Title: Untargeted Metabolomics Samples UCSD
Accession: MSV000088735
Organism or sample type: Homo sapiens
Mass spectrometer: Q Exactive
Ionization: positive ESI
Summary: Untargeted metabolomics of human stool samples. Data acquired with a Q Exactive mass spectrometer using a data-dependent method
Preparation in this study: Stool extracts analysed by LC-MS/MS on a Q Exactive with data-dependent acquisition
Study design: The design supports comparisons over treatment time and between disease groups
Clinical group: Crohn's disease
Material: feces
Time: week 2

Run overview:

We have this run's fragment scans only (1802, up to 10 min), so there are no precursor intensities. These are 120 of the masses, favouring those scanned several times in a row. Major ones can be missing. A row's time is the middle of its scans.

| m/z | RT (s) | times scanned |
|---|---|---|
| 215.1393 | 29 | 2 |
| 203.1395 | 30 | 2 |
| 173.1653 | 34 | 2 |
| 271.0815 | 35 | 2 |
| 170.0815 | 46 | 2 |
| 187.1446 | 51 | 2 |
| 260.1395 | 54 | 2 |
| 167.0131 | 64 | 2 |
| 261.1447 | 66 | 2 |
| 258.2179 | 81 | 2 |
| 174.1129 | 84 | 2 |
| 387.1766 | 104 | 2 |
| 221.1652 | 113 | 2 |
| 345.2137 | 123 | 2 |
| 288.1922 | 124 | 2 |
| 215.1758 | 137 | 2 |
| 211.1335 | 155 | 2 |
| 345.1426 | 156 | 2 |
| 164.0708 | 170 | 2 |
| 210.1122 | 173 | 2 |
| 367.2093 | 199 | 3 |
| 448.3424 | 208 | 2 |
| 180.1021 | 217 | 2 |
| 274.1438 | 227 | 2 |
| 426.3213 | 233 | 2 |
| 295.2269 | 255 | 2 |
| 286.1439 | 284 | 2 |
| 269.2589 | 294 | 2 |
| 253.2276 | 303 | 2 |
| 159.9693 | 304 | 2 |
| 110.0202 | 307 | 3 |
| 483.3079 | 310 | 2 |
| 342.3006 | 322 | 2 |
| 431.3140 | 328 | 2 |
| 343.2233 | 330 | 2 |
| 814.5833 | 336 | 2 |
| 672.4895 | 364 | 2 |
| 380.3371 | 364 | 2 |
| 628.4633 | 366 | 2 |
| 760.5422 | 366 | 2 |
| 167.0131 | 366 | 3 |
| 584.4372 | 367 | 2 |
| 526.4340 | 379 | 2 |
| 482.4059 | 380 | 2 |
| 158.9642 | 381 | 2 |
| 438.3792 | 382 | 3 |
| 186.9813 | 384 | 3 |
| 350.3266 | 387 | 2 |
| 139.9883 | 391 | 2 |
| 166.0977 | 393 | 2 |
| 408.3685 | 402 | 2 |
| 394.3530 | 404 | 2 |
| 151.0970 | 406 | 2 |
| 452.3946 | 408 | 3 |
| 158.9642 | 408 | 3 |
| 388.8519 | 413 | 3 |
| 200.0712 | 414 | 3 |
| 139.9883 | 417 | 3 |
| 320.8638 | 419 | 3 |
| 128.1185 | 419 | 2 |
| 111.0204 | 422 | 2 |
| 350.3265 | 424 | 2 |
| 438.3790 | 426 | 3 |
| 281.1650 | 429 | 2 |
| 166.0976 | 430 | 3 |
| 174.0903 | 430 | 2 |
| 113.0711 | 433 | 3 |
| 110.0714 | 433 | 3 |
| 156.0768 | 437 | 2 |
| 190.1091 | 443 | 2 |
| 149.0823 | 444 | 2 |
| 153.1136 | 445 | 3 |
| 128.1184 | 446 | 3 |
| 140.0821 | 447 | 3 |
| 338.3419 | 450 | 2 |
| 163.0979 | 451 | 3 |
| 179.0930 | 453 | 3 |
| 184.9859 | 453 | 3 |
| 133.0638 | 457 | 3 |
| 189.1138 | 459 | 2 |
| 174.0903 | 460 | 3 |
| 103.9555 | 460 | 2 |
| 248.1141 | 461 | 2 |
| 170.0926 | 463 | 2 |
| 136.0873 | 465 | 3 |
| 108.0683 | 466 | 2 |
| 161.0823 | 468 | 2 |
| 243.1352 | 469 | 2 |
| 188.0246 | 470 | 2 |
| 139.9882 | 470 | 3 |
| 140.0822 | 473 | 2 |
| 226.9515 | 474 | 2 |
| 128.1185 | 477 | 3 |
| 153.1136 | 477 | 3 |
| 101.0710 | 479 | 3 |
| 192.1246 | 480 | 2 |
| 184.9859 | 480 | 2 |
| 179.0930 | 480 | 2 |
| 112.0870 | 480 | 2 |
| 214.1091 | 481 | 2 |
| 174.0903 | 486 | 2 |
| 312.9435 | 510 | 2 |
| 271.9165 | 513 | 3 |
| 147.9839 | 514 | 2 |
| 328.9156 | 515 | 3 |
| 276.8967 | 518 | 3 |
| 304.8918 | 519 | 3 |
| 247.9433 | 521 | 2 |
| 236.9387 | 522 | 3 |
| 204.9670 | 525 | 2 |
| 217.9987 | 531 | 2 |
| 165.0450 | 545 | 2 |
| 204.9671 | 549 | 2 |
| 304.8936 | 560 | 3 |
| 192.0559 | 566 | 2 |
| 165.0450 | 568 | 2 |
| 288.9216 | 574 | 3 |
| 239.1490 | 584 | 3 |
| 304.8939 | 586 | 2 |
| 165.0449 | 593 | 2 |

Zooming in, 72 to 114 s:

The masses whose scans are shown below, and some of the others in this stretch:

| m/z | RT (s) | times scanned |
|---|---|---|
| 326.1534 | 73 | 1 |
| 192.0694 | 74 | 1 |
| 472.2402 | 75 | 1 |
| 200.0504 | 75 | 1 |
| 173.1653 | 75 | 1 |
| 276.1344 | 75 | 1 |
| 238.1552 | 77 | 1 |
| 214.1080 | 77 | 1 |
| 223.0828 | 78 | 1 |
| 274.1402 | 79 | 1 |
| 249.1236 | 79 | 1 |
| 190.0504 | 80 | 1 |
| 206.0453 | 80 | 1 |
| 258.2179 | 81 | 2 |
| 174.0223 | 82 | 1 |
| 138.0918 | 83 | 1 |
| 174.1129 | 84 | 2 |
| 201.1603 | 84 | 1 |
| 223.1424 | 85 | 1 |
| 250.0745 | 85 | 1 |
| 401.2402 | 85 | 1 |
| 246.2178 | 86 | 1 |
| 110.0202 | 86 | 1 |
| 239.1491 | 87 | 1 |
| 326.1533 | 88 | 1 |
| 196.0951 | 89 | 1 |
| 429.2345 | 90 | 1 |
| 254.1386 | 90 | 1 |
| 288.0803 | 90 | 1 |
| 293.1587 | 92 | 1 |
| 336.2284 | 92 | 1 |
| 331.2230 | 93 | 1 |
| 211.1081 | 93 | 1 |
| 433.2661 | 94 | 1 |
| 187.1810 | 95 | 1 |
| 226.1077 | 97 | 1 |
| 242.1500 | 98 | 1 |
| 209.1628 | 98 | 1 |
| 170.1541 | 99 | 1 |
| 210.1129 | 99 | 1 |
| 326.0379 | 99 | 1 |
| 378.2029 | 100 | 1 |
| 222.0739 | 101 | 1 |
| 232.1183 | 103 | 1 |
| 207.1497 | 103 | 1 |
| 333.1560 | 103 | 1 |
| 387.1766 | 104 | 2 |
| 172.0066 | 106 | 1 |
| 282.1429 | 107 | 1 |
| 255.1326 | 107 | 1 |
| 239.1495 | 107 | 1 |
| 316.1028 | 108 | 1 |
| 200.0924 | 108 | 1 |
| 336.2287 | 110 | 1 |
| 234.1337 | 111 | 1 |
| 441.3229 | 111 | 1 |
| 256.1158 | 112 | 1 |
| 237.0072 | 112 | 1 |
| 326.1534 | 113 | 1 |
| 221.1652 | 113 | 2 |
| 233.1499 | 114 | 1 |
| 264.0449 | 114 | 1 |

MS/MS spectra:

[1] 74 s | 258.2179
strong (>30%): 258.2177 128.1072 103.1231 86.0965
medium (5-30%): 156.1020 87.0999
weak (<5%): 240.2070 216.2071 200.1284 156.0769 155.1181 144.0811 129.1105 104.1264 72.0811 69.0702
C13H28N3O2+; most likely C13H27N3O2 as [M+H]+. No structure assigned. Estimated probability 0.98. Likely class: Carboxylic acids and derivatives.
Ranked candidates for C13H27N3O2 [M+H]+: CC(=O)NC(CC(C)C)C(=O)NCCCCCN (in silico) (10%) | CCC(C)C(NC(C)=O)C(=O)NCCCCCN (in silico) (8%) | something else (82%)
Peak assignments: 86.0965: C5H12N+ (loss of C8H16N2O2) | 103.1231: C5H15N2+ (loss of C8H13NO2) | 128.1072: C7H14NO+ (loss of C6H14N2O) | 156.1020: C8H14NO2+ (loss of C5H14N2) | 240.2070: C13H26N3O+ (loss of H2O) | 258.2177: C13H28N3O2+ precursor

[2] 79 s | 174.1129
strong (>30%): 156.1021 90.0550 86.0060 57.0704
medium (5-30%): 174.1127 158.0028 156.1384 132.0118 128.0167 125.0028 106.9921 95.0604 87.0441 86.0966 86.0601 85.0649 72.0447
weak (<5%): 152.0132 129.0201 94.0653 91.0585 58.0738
C8H16NO3+; most likely C8H15NO3 as [M+H]+. No structure assigned. Estimated probability 0.93.
Ranked candidates for C8H15NO3 [M+H]+: isovalerylalanine, CC(C)CC(=O)NC(C)C(=O)O (12%) | 2-(pentanoylamino)propanoic acid, CCCCC(=O)NC(C)C(=O)O (in silico) (3%) | something else (85%)
Peak assignments: 57.0704: C4H9+ (loss of C4H7NO3) | 72.0447: C3H6NO+ (loss of C5H10O2) | 85.0649: C5H9O+ (loss of C3H7NO2) | 86.0601: C4H8NO+ (loss of C4H8O2) | 86.0966: C5H12N+ (loss of C3H4O3) | 87.0441: C4H7O2+ (loss of C4H9NO) | 90.0550: C3H8NO2+ (loss of C5H8O) | 156.1021: C8H14NO2+ (loss of H2O) | 174.1127: C8H16NO3+ precursor

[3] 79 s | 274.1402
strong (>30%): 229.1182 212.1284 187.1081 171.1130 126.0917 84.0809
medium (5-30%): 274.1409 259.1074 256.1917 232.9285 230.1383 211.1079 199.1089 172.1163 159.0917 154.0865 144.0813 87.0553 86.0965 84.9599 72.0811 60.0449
C11H20N3O5+; most likely C11H19N3O5 as [M+H]+. No structure assigned. Estimated probability 0.80.
Peak assignments: 60.0449: C2H6NO+ | 72.0811: C4H10N+ | 84.0809: C5H10N+ (loss of C6H10N2O5) | 86.0965: C5H12N+ (loss of C6H8N2O5) | 87.0553: C3H7N2O+ (loss of C8H13NO4) | 126.0917: C7H12NO+ (loss of C4H8N2O4) | 144.0813: C10H10N+ | 154.0865: C8H12NO2+ (loss of C3H8N2O3) | 159.0917: C10H11N2+ | 171.1130: C8H15N2O2+ (loss of C3H5NO3) | 187.1081: C8H15N2O3+ (loss of C3H5NO2) | 199.1089: C9H15N2O3+ (loss of C2H5NO2) | 211.1079: C10H15N2O3+ (loss of CH5NO2) | 229.1182: C10H17N2O4+ (loss of CH3NO) | 274.1409: C11H20N3O5+ precursor

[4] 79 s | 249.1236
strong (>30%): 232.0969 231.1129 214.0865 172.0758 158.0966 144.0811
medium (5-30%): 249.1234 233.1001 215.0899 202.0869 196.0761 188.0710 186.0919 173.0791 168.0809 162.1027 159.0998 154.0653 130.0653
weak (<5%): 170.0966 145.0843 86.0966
C13H17N2O3+; most likely C13H16N2O3 as [M+H]+. No structure assigned. Estimated probability 0.80.
Ranked candidates for C13H16N2O3 [M+H]+: 2-amino-3-[2-(2-hydroxyethyl)-1H-indol-3-yl]propanoic acid, NC(Cc1c(CCO)[nH]c2ccccc12)C(=O)O (19%) | NC(CC12OCCC1Nc1ccccc12)C(=O)O (3%) | NC(CC12CCOC1Nc1ccccc12)C(=O)O (3%) | something else (75%)
Peak assignments: 86.0966: C5H12N+ (loss of C8H5NO3) | 130.0653: C9H8N+ (loss of C4H9NO3) | 144.0811: C10H10N+ (loss of C3H7NO3) | 154.0653: C11H8N+ | 158.0966: C11H12N+ (loss of C2H5NO3) | 168.0809: C12H10N+ | 172.0758: C11H10NO+ (loss of C2H7NO2) | 186.0919: C12H12NO+ (loss of CH5NO2) | 188.0710: C11H10NO2+ (loss of C2H7NO) | 196.0761: C13H10NO+ (loss of 2 H2O + NH3) | 202.0869: C12H12NO2+ (loss of CH5NO) | 214.0865: C13H12NO2+ (loss of H2O + NH3) | 231.1129: C13H15N2O2+ (loss of H2O) | 232.0969: C13H14NO3+ (loss of NH3) | 249.1234: C13H17N2O3+ precursor

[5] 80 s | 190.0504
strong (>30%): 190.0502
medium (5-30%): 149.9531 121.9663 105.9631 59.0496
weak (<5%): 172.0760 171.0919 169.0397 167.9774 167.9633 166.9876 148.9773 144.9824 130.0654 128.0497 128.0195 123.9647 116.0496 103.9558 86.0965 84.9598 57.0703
Fragments with one fitting formula: 130.0654 C9H8N+, 128.0497 C9H6N+.

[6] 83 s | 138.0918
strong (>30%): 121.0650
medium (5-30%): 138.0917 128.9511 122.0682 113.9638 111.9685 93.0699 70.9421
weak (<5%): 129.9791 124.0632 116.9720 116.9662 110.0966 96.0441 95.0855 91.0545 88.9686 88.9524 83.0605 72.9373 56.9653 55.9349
Ion formula C8H12NO+; adduct and structure open. Estimated probability 1.00.
Peak assignments: 93.0699: C7H9+ (loss of CH3NO) | 110.0966: C7H12N+ (loss of CO) | 121.0650: C8H9O+ (loss of NH3) | 138.0917: C8H12NO+ precursor

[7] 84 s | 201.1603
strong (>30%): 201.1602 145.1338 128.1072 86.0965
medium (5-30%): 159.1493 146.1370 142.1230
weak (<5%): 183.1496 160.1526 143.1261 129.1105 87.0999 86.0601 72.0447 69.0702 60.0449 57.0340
C10H20N2O2, [M+H]+, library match (level 2). SMILES CCC(=O)NCCCCCNC(C)=O Isomers are not excluded.
Peak assignments: 57.0340: C3H5O+ (loss of C7H16N2O) | 60.0449: C2H6NO+ (loss of C8H15NO) | 69.0702: C5H9+ (loss of C5H12N2O2) | 72.0447: C3H6NO+ (loss of C7H15NO) | 86.0601: C4H8NO+ (loss of C6H13NO) | 86.0965: C5H12N+ (loss of C5H9NO2) | 128.1072: C7H14NO+ (loss of C3H7NO) | 142.1230: C8H16NO+ (piece *CCCCCNC(=O)CC) | 145.1338: C7H17N2O+ (piece *NCCCCCNC(C)=O) | 159.1493: C8H19N2O+ (loss of C2H2O) | 183.1496: C10H19N2O+ (loss of H2O) | 201.1602: C10H21N2O2+ precursor

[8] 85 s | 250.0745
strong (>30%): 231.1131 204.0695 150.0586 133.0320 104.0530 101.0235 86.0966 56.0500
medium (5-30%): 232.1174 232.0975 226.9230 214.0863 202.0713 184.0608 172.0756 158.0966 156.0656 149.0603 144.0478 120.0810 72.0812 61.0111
C9H16NO5S+; most likely C9H15NO5S as [M+H]+. No structure assigned. Estimated probability 0.98. Likely class: Carboxylic acids and derivatives.
Ranked candidates for C9H15NO5S [M+H]+: N-succinyl methionine, CSCCC(NC(=O)CCC(=O)O)C(=O)O (45%) | CSCCC(N)C(=O)OC(=O)CCC(=O)O (3%) | something else (52%)
Peak assignments: 56.0500: C3H6N+ (loss of C6H10O5S) | 61.0111: C2H5S+ (loss of C7H11NO5) | 72.0812: C4H10N+ (loss of C5H6O5S) | 86.0966: C5H12N+ (loss of C4H4O5S) | 101.0235: C4H5O3+ (loss of C5H11NO2S) | 104.0530: C4H10NS+ (loss of C5H6O5) | 120.0810: C8H10N+ | 133.0320: C5H9O2S+ (loss of C4H7NO3) | 144.0478: C6H10NOS+ (loss of C3H6O4) | 149.0603: C9H9O2+ | 150.0586: C5H12NO2S+ (loss of C4H4O3) | 156.0656: C7H10NO3+ (loss of C2H6O2S) | 184.0608: C8H10NO4+ | 202.0713: C8H12NO5+ (loss of CH4S) | 204.0695: C8H14NO3S+ (loss of CH2O2)

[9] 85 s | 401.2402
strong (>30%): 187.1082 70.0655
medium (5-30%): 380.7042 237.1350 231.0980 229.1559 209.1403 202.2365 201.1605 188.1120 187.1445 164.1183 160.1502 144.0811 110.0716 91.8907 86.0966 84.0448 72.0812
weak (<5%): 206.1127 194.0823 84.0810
C18H33N4O6+; most likely C18H32N4O6 as [M+H]+. No structure assigned. Estimated probability 0.94.
Ranked candidates for C18H32N4O6 [M+H]+: CCC(C)C(NC(=O)C(N)C(C)O)C(=O)N1CCCC1C(=O)NC(C)C(=O)O (in silico) (8%) | CC(C)CC(NC(=O)C(N)C(C)O)C(=O)N1CCCC1C(=O)NC(C)C(=O)O (in silico) (6%) | something else (86%)
Peak assignments: 70.0655: C4H8N+ | 72.0812: C4H10N+ | 84.0448: C4H6NO+ | 84.0810: C5H10N+ | 86.0966: C5H12N+ | 110.0716: C5H8N3+ | 144.0811: C10H10N+ | 164.1183: C9H14N3+ | 187.1082: C8H15N2O3+ | 187.1445: C9H19N2O2+ | 194.0823: C10H12NO3+ | 201.1605: C10H21N2O2+ | 209.1403: C10H17N4O+ (loss of C8H16O5) | 229.1559: C11H21N2O3+ (loss of C7H12N2O3) | 231.0980: C9H15N2O5+ (loss of C9H18N2O) | 237.1350: C11H17N4O2+ (loss of C7H16O4)

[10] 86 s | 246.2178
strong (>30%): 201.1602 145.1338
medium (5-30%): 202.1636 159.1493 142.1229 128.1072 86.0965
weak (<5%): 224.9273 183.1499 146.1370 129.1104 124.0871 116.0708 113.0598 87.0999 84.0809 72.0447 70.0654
Ion formula C12H28N3O2+; adduct and structure open. Estimated probability 1.00.
Peak assignments: 86.0965: C5H12N+ (loss of C7H16N2O2) | 128.1072: C7H14NO+ (loss of C5H14N2O) | 142.1229: C8H16NO+ (loss of C4H12N2O) | 145.1338: C7H17N2O+ (loss of C5H11NO) | 159.1493: C8H19N2O+ (loss of C4H9NO) | 201.1602: C10H21N2O2+ (loss of C2H7N)

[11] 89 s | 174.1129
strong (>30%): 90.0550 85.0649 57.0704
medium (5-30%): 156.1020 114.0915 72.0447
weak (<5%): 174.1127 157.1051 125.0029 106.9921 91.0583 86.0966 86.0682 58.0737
C8H16NO3+; most likely C8H15NO3 as [M+H]+. No structure assigned. Estimated probability 1.00. Likely class: Carboxylic acids and derivatives.
Peak assignments: 57.0704: C4H9+ (loss of C4H7NO3) | 72.0447: C3H6NO+ (loss of C5H10O2) | 85.0649: C5H9O+ (loss of C3H7NO2) | 90.0550: C3H8NO2+ (loss of C5H8O) | 114.0915: C6H12NO+ (loss of C2H4O2) | 156.1020: C8H14NO2+ (loss of H2O) | 174.1127: C8H16NO3+ precursor

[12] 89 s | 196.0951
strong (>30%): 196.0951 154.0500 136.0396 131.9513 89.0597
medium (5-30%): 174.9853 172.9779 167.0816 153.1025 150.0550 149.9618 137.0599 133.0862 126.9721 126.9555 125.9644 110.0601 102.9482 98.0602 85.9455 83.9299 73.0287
Ion formula C8H15NNaO3+; adduct and structure open. Another ion of the same compound would help confirm this. Some main peaks are unassigned, so the spectrum may be mixed.

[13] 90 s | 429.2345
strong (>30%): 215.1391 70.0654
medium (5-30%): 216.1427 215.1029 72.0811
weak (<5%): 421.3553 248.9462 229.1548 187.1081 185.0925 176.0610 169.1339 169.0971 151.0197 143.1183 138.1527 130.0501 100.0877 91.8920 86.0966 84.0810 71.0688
C19H33N4O7+; most likely C19H32N4O7 as [M+H]+. No structure assigned. Estimated probability 0.99. Likely class: Polypeptides.
Ranked candidates for C19H32N4O7 [M+H]+: CC(C)C(N)C(=O)NC(CC(=O)O)C(=O)N1CCCC1C(=O)NC(C(=O)O)C(C)C (in silico) (22%) | something else (78%)
Peak assignments: 70.0654: C4H8N+ | 72.0811: C4H10N+ | 187.1081: C8H15N2O3+ | 215.1029: C9H15N2O4+ | 215.1391: C10H19N2O3+

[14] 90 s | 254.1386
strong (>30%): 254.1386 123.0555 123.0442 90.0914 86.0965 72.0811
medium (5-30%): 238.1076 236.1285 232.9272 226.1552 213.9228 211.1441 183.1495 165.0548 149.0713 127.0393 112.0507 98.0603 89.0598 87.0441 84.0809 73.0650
Ion formula probably C13H20NO4+. Estimated probability 0.55.
Peak assignments: 72.0811: C4H10N+ (loss of C9H10O4) | 73.0650: C4H9O+ (loss of C9H11NO3) | 84.0809: C5H10N+ (loss of C8H10O4) | 86.0965: C5H12N+ (loss of C8H8O4) | 87.0441: C4H7O2+ (loss of C9H13NO2) | 89.0598: C4H9O2+ (loss of C9H11NO2) | 90.0914: C4H12NO+ (loss of C9H8O3) | 98.0603: C5H8NO+ (loss of C8H12O3) | 123.0442: C7H7O2+ (loss of C6H13NO2) | 127.0393: C6H7O3+ (loss of C7H13NO) | 165.0548: C9H9O3+ (loss of C4H11NO) | 236.1285: C13H18NO3+ (loss of H2O) | 238.1076: C12H16NO4+ (loss of CH4) | 254.1386: C13H20NO4+ precursor

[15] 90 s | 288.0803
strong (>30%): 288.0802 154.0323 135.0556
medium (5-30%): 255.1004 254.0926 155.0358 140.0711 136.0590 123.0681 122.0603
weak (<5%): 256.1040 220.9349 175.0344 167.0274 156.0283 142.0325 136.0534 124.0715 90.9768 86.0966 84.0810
C14H14N3O2S+; most likely C14H13N3O2S as [M+H]+. No structure assigned. Estimated probability 0.97. Likely class: Benzimidazoles.
Ranked candidates for C14H13N3O2S [M+H]+: Cc1c(CSc2nc3ccc(O)cc3[nH]2)[nH]ccc1=O (43%) | Cc1c(O)ccnc1CSc1nc2c(O)cccc2[nH]1 (in silico) (7%) | something else (50%)
Peak assignments: 122.0603: C7H8NO+ (loss of C7H6N2OS) | 123.0681: C7H9NO+• | 135.0556: C7H7N2O+ (loss of C7H7NOS) | 140.0711: C7H10NO2+ (loss of C7H4N2S) | 154.0323: C7H8NOS+ (loss of C7H6N2O) | 254.0926: C14H12N3O2+ (loss of H2S) | 255.1004: C14H13N3O2+• | 288.0802: C14H14N3O2S+ precursor

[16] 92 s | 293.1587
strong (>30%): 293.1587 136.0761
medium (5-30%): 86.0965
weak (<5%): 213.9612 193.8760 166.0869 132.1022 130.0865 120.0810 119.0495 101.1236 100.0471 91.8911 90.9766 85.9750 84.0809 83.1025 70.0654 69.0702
Fragments with one fitting formula: 136.0761 C8H10NO+, 130.0865 C6H12NO2+, 120.0810 C8H10N+, 86.0965 C5H12N+, 84.0809 C5H10N+, 70.0654 C4H8N+.

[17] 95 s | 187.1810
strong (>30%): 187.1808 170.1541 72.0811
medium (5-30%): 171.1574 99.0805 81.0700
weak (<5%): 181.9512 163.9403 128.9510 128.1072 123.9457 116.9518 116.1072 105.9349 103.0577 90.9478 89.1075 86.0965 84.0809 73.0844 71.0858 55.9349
putrescine-C6:0, C10H22N2O, [M+H]+, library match (level 2). SMILES CCCCCC(=O)NCCCCN.
Peak assignments: 71.0858: C5H11+ (piece *CCCCC) | 72.0811: C4H10N+ (piece *CCCCN) | 81.0700: C6H9+ | 89.1075: C4H13N2+ (piece *NCCCCN) | 99.0805: C6H11O+ (piece *C(=O)CCCCC) | 116.1072: C6H14NO+ (piece *NC(=O)CCCCC) | 128.1072: C7H14NO+ (piece *CNC(=O)CCCCC) | 170.1541: C10H20NO+ (loss of NH3) | 187.1808: C10H23N2O+ precursor

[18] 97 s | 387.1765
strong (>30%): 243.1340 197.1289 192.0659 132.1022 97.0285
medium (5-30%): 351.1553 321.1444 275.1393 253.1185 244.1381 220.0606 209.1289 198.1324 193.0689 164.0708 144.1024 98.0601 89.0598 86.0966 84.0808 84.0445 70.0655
Ion formula probably C17H27N2O8+. Estimated probability 0.64.
Peak assignments: 70.0655: C4H8N+ | 84.0445: C4H6NO+ | 84.0808: C5H10N+ | 86.0966: C5H12N+ | 89.0598: C4H9O2+ | 97.0285: C5H5O2+ | 98.0601: C5H8NO+ | 132.1022: C6H14NO2+ | 144.1024: C7H14NO2+ | 164.0708: C9H10NO2+ | 192.0659: C10H10NO3+ (loss of C7H17NO5) | 197.1289: C10H17N2O2+ (loss of C7H10O6) | 209.1289: C11H17N2O2+ (loss of C6H10O6) | 243.1340: C11H19N2O4+ (loss of C6H8O4) | 253.1185: C12H17N2O4+ (loss of C5H10O4) | 275.1393: C15H19N2O3+ | 321.1444: C16H21N2O5+ | 351.1553: C17H23N2O6+ (loss of 2 H2O)

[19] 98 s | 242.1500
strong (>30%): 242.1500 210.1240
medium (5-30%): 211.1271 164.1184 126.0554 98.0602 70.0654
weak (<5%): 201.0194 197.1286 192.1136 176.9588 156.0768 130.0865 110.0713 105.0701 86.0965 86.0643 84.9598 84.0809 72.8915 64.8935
C11H20N3O3+; most likely C11H19N3O3 as [M+H]+. No structure assigned. Estimated probability 0.70.
Peak assignments: 70.0654: C4H8N+ (loss of C7H12N2O3) | 84.0809: C5H10N+ (loss of C6H10N2O3) | 86.0965: C5H12N+ (loss of C6H8N2O3) | 98.0602: C5H8NO+ (loss of C6H12N2O2) | 105.0701: C8H9+ (loss of C3H11N3O3) | 126.0554: C6H8NO2+ (loss of C5H12N2O) | 164.1184: C9H14N3+ (loss of C2H6O3) | 192.1136: C10H14N3O+ | 197.1286: C10H17N2O2+ (loss of CH3NO) | 210.1240: C10H16N3O2+ (loss of CH4O) | 242.1500: C11H20N3O3+ precursor

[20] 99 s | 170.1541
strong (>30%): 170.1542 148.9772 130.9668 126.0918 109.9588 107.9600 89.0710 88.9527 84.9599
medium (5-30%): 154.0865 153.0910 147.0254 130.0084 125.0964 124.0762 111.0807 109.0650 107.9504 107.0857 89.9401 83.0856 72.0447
Elutes with scan 17, and the two masses fit one molecule, C10H22N2O, as [M+H]+ there and [M+H-NH3]+ here. So this ion is probably C10H20NO+.

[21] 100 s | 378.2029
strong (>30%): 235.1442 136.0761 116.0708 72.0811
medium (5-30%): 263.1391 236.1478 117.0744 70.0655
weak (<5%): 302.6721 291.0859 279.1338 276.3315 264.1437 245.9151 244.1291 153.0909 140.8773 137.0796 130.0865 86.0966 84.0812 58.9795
C19H28N3O5+; most likely C19H27N3O5 as [M+H]+. No structure assigned. Estimated probability 0.99.
Ranked candidates for C19H27N3O5 [M+H]+: Val-Tyr-Pro, CC(C)C(N)C(=O)NC(Cc1ccc(O)cc1)C(=O)N1CCCC1C(=O)O (27%) | Tyr-Val-Pro, CC(C)C(NC(=O)C(N)Cc1ccc(O)cc1)C(=O)N1CCCC1C(=O)O (20%) | something else (53%)
Peak assignments: 70.0655: C4H8N+ | 72.0811: C4H10N+ | 84.0812: C5H10N+ | 116.0708: C5H10NO2+ | 136.0761: C8H10NO+ | 235.1442: C13H19N2O2+ (loss of C6H9NO3) | 263.1391: C14H19N2O3+ (loss of C5H9NO2) | 279.1338: C14H19N2O4+ (loss of C5H9NO)

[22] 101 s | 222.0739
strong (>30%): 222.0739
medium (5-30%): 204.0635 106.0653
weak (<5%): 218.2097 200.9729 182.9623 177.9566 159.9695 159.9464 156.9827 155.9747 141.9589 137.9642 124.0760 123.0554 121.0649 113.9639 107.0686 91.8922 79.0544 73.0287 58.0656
Ion formula probably C9H13NNaO4+. Estimated probability 0.85. Likely class: Carboxylic acids and derivatives. Another ion of the same compound would help confirm this.
Peak assignments: 73.0287: C3H5O2+ (loss of C6H8NNaO2) | 79.0544: C6H7+ (loss of C3H6NNaO4) | 106.0653: C7H8N+ (loss of C2H5NaO4) | 204.0635: C9H11NNaO3+ (loss of H2O) | 222.0739: C9H13NNaO4+ precursor

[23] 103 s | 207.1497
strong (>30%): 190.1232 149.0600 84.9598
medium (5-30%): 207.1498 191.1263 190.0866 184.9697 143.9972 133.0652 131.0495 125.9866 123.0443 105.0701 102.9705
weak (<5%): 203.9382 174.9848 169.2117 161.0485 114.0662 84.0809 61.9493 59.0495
Ion formula C12H19N2O+; adduct and structure open. A better scan would help confirm this.

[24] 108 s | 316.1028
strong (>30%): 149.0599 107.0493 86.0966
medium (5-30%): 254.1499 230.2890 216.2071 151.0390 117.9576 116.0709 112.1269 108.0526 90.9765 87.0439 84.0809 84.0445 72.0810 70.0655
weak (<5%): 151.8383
Candidate ion formulas, none certain: C13H18NO8+ 0.85. Assuming C13H18NO8+: fragments: 151.0390 C8H7O3+, 149.0599 C9H9O2+, 116.0709 C5H10NO2+, 107.0493 C7H7O+, 87.0439 C4H7O2+, 86.0966 C5H12N+, 84.0809 C5H10N+, 84.0445 C4H6NO+, 72.0810 C4H10N+, 70.0655 C4H8N+.

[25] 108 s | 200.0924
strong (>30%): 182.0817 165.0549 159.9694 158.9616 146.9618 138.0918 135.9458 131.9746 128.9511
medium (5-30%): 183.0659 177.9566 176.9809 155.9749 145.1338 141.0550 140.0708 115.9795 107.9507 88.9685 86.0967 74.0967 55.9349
Ion formula probably C9H14NO4+. This spectrum alone may not be enough to confirm it. Some main peaks are unassigned, so the spectrum may be mixed.

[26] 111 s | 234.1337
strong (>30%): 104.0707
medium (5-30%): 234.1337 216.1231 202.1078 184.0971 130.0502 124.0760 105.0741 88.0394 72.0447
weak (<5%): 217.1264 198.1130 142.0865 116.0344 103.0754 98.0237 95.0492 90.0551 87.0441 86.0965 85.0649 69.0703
Tentatively Methyl pantothenate, COC(=O)CCNC(=O)C(O)C(C)(C)CO (C10H19NO5, [M+H]+). Estimated probability 0.65. Likely class: Carboxylic acids and derivatives.
Ranked candidates for C10H19NO5 [M+H]+: Methyl pantothenate, COC(=O)CCNC(=O)C(O)C(C)(C)CO (65%) | something else (35%)
Peak assignments: 72.0447: C3H6NO+ (loss of C7H14O4) | 85.0649: C5H9O+ (loss of C5H11NO4) | 87.0441: C4H7O2+ (loss of C6H13NO3) | 88.0394: C3H6NO2+ (loss of C7H14O3) | 104.0707: C4H10NO2+ (loss of C6H10O3) | 124.0760: C7H10NO+ | 130.0502: C5H8NO3+ (loss of C5H12O2) | 184.0971: C9H14NO3+ | 198.1130: C10H16NO3+ (loss of 2 H2O) | 202.1078: C9H16NO4+ (loss of CH4O) | 216.1231: C10H18NO4+ (loss of H2O) | 234.1337: C10H20NO5+ precursor

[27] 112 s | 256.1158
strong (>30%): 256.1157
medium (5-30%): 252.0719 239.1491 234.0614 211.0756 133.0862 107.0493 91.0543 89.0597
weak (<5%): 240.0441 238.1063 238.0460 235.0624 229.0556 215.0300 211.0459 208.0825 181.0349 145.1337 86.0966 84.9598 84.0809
Comes out with scan 26, and the two masses fit one molecule, C10H19NO5, as [M+H]+ there and [M+Na]+ here. So this ion is probably C10H19NNaO5+.

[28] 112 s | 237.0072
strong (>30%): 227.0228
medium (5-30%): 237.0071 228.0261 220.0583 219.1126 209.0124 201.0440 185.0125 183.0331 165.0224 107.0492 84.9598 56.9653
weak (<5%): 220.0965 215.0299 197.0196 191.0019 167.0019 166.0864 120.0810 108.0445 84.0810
Reads as calcium adduct ion (CaC9H9O5+). Estimated probability 0.63.

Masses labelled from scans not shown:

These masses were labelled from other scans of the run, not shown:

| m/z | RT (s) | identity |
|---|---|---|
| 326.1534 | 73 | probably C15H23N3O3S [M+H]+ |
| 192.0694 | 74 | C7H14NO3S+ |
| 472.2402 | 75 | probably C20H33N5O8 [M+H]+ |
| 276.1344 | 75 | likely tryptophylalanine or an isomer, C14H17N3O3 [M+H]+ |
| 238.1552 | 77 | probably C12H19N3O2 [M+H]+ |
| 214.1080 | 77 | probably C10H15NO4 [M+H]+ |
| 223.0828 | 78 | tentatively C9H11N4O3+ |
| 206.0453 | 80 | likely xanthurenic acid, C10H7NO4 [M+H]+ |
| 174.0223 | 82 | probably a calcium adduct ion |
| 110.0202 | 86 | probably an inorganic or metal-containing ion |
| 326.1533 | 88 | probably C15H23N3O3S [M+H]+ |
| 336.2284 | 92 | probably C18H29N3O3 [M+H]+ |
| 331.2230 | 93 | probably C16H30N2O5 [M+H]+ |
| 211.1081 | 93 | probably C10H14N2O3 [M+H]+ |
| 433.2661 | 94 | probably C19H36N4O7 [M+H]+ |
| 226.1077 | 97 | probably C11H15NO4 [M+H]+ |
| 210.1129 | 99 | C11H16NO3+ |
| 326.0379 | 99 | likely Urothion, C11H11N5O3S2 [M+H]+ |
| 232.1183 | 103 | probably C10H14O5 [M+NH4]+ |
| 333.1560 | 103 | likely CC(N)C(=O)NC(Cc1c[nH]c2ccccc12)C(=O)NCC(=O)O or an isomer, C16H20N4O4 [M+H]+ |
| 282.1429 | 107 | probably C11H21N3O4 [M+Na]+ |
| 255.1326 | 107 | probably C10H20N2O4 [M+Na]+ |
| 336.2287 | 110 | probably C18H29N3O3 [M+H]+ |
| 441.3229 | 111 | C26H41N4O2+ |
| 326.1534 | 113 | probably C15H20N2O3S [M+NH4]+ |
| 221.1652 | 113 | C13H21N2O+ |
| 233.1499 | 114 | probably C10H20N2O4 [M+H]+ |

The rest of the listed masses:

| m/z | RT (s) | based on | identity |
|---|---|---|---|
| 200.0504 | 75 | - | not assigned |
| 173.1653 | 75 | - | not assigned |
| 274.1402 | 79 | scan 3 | probably C11H19N3O5 [M+H]+ |
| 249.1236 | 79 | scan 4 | probably C13H16N2O3 [M+H]+ |
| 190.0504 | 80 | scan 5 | not assigned |
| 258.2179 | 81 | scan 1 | probably C13H27N3O2 [M+H]+ |
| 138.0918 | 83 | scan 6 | C8H12NO+ |
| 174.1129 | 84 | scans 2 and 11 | probably C8H15NO3 [M+H]+ |
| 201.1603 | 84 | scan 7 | putatively CCC(=O)NCCCCCNC(C)=O, C10H20N2O2 [M+H]+ |
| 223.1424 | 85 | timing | probably [M+Na]+ of the molecule that gives 201.1603 (putatively CCC(=O)NCCCCCNC(C)=O) |
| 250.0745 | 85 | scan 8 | probably C9H15NO5S [M+H]+ |
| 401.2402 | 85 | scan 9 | probably C18H32N4O6 [M+H]+ |
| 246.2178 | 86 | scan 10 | C12H28N3O2+ |
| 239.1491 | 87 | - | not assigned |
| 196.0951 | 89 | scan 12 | probably C8H15NNaO3+ (the spectrum may be mixed) |
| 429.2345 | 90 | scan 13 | probably C19H32N4O7 [M+H]+ |
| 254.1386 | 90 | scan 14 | tentatively C13H20NO4+ |
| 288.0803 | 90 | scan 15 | probably C14H13N3O2S [M+H]+ |
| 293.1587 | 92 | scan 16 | not assigned |
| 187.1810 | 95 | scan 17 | putatively putrescine-C6:0, C10H22N2O [M+H]+ |
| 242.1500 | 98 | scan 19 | probably C11H19N3O3 [M+H]+ |
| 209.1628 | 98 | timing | probably [M+Na]+ of the molecule that gives 187.1810 (putatively putrescine-C6:0) |
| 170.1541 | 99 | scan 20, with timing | probably [M+H-NH3]+ of the molecule that gives 187.1810 (putatively putrescine-C6:0) |
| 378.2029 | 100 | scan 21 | probably C19H27N3O5 [M+H]+ |
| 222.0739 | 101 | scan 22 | tentatively C9H13NNaO4+ |
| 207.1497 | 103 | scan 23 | probably C12H19N2O+ |
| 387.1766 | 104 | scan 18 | tentatively C17H27N2O8+ |
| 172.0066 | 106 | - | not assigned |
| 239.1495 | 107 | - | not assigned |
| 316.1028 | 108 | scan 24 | not assigned |
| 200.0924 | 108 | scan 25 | tentatively C9H14NO4+ (the spectrum may be mixed) |
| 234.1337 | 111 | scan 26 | tentatively Methyl pantothenate, C10H19NO5 [M+H]+ |
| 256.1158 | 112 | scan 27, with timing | probably [M+Na]+ of the molecule that gives 234.1337 (tentatively Methyl pantothenate) |
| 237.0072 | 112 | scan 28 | probably a calcium adduct ion |
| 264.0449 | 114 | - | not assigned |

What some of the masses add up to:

- At 84 s, 2 masses probably come from one molecule, putatively CCC(=O)NCCCCCNC(C)=O (C10H20N2O2): 201.1603 [M+H]+ and 223.1424 [M+Na]+.
- At 95 s, 3 masses probably come from one molecule, putatively putrescine-C6:0 (C10H22N2O): 187.1810 [M+H]+, 209.1628 [M+Na]+ and 170.1541 [M+H-NH3]+.
- At 111 s, 2 masses probably come from one molecule, tentatively Methyl pantothenate (C10H19NO5): 234.1337 [M+H]+ and 256.1158 [M+Na]+.